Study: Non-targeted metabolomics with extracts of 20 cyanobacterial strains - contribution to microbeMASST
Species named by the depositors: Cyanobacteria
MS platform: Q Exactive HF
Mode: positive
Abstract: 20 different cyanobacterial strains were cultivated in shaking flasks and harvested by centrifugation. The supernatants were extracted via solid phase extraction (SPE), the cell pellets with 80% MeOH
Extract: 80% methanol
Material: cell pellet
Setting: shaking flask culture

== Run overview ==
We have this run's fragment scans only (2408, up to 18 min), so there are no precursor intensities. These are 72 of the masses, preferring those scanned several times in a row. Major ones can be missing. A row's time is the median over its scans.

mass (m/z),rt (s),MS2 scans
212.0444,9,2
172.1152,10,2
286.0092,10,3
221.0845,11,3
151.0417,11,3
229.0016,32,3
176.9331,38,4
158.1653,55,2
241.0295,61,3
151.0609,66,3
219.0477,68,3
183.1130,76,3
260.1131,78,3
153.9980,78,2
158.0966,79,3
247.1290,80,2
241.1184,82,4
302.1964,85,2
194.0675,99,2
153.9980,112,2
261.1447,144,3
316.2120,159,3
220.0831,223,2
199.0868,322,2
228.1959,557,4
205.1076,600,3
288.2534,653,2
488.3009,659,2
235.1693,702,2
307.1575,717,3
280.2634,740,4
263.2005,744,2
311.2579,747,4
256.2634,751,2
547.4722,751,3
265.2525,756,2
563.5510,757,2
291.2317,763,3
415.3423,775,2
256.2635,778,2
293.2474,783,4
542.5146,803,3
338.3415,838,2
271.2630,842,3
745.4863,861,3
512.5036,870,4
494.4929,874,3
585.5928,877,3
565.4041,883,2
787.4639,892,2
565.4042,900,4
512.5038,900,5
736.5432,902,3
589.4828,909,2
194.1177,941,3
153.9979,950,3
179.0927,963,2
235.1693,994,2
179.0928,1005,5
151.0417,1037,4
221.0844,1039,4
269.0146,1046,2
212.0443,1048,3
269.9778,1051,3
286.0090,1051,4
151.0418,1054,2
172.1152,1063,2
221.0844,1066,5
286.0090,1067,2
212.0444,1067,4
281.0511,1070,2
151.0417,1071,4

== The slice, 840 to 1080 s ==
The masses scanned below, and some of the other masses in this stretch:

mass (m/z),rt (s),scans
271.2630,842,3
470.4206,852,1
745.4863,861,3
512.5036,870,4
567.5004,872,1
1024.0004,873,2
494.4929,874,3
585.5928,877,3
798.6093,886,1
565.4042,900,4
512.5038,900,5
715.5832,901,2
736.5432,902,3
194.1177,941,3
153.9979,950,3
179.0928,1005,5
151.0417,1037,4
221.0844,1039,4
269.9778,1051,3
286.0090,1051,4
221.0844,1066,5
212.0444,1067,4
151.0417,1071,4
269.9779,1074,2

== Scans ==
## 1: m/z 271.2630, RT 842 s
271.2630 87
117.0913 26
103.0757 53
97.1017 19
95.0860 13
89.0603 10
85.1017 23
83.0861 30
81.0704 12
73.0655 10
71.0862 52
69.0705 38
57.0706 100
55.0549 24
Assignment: Likely formula C17H34O2 ([M+H]+, ion C17H35O2+). (p = 0.99).
Peaks:
55.0549 C4H7+
57.0706 C4H9+
69.0705 C5H9+
71.0862 C5H11+
73.0655 C4H9O+
81.0704 C6H9+
83.0861 C6H11+
85.1017 C6H13+
95.0860 C7H11+
97.1017 C7H13+
103.0757 C5H11O2+
117.0913 C6H13O2+
271.2630 C17H35O2+ (precursor)
Candidates for C17H34O2 [M+H]+, with the chance of each:
Methyl hexadecanoate, CCCCCCCCCCCCCCCC(=O)OC 0.38
none of these 0.62

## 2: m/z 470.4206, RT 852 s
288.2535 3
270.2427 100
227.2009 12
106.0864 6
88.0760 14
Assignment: Composition C28H56NO4+; not identified further. (p = 1.00).
Peaks:
88.0760 C4H10NO+
106.0864 C4H12NO2+
227.2009 C14H27O2+
270.2427 C16H32NO2+

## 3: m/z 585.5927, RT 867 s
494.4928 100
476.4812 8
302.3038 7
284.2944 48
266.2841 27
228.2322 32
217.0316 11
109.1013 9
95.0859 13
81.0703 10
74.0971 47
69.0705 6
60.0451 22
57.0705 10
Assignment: Tentative composition C36H77N2O3+.

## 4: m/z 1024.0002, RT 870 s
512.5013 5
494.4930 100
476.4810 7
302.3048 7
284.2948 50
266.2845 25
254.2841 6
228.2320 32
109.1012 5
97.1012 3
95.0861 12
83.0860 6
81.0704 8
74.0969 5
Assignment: Tentative composition C64H131N2O6+. This ion alone may not settle the call. (p = 0.89).
Peaks:
74.0969 C4H12N+
81.0704 C6H9+
83.0860 C6H11+
95.0861 C7H11+
109.1012 C8H13+
228.2320 C14H30NO+
254.2841 C17H36N+
266.2845 C18H36N+
284.2948 C18H38NO+
494.4930 C32H64NO2+

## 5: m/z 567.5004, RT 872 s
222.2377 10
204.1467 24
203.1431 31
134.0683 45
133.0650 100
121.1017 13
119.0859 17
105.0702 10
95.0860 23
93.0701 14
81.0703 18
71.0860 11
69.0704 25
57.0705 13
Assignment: Tentative composition C35H67O5+. This ion alone may not settle the call. (p = 0.62).
Peaks:
57.0705 C4H9+
69.0704 C5H9+
71.0860 C5H11+
81.0703 C6H9+
93.0701 C7H9+
95.0860 C7H11+
105.0702 C8H9+
119.0859 C9H11+
121.1017 C9H13+
133.0650 C9H9O+
203.1431 C14H19O+

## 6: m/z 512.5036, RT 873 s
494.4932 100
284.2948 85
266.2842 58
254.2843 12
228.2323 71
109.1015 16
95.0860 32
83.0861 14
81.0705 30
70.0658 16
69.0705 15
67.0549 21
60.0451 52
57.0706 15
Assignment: Level 3: C32H65NO3 | [M+H]+ | Cer 32:0;O2 or isomer.
Peaks:
95.0860 C7H11+
109.1015 C8H13+
228.2323 C14H30NO+
254.2843 C17H36N+
266.2842 C18H36N+
284.2948 C18H38NO+
494.4932 C32H64NO2+ (loss of H2O)

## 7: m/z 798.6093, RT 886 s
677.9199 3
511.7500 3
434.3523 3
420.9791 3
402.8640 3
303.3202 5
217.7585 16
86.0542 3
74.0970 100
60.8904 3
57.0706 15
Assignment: Fragments with one fitting formula: 74.0970 C4H12N+, 57.0706 C4H9+.

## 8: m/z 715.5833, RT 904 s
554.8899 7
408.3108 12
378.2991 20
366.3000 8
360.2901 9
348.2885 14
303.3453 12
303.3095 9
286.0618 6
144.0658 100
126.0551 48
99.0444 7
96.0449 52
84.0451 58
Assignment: Candidate ion formulas, none certain: C40H79N2O8+ 0.56. Under C40H79N2O8+: fragment formulas: 366.3000 C22H40NO3+, 360.2901 C23H38NO2+, 144.0658 C6H10NO3+, 126.0551 C6H8NO2+, 99.0444 C5H7O2+, 96.0449 C5H6NO+, 84.0451 C4H6NO+.

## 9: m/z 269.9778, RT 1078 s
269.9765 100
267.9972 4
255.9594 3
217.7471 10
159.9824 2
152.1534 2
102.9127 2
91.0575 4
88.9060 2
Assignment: Reads as inorganic or metal-containing ion. (p = 0.65)

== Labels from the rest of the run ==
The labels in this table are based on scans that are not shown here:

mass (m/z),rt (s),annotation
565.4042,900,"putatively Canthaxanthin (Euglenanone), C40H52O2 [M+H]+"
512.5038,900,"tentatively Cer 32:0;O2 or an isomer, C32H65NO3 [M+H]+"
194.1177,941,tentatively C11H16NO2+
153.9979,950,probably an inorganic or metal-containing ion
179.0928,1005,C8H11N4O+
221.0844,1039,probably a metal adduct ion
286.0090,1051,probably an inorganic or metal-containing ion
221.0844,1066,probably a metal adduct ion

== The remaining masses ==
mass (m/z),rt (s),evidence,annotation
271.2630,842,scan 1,probably C17H34O2 [M+H]+
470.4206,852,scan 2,C28H56NO4+
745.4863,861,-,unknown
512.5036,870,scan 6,"tentatively Cer 32:0;O2 or an isomer, C32H65NO3 [M+H]+"
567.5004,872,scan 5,tentatively C35H67O5+
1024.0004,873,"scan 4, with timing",probably [2M+H]+ of the molecule that gives 512.5036 (tentatively Cer 32:0;O2 or an isomer)
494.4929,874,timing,probably [M+H-H2O]+ of the molecule that gives 512.5036 (tentatively Cer 32:0;O2 or an isomer)
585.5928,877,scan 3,tentatively C36H77N2O3+
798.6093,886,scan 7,unknown
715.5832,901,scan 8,unknown
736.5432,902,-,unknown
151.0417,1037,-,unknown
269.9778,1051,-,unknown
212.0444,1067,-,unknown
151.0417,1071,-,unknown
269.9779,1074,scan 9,probably an inorganic or metal-containing ion

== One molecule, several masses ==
- At 870 s, 3 masses probably come from one molecule, tentatively Cer 32:0;O2 or an isomer (C32H65NO3): 512.5036 [M+H]+, 494.4929 [M+H-H2O]+ and 1024.0004 [2M+H]+.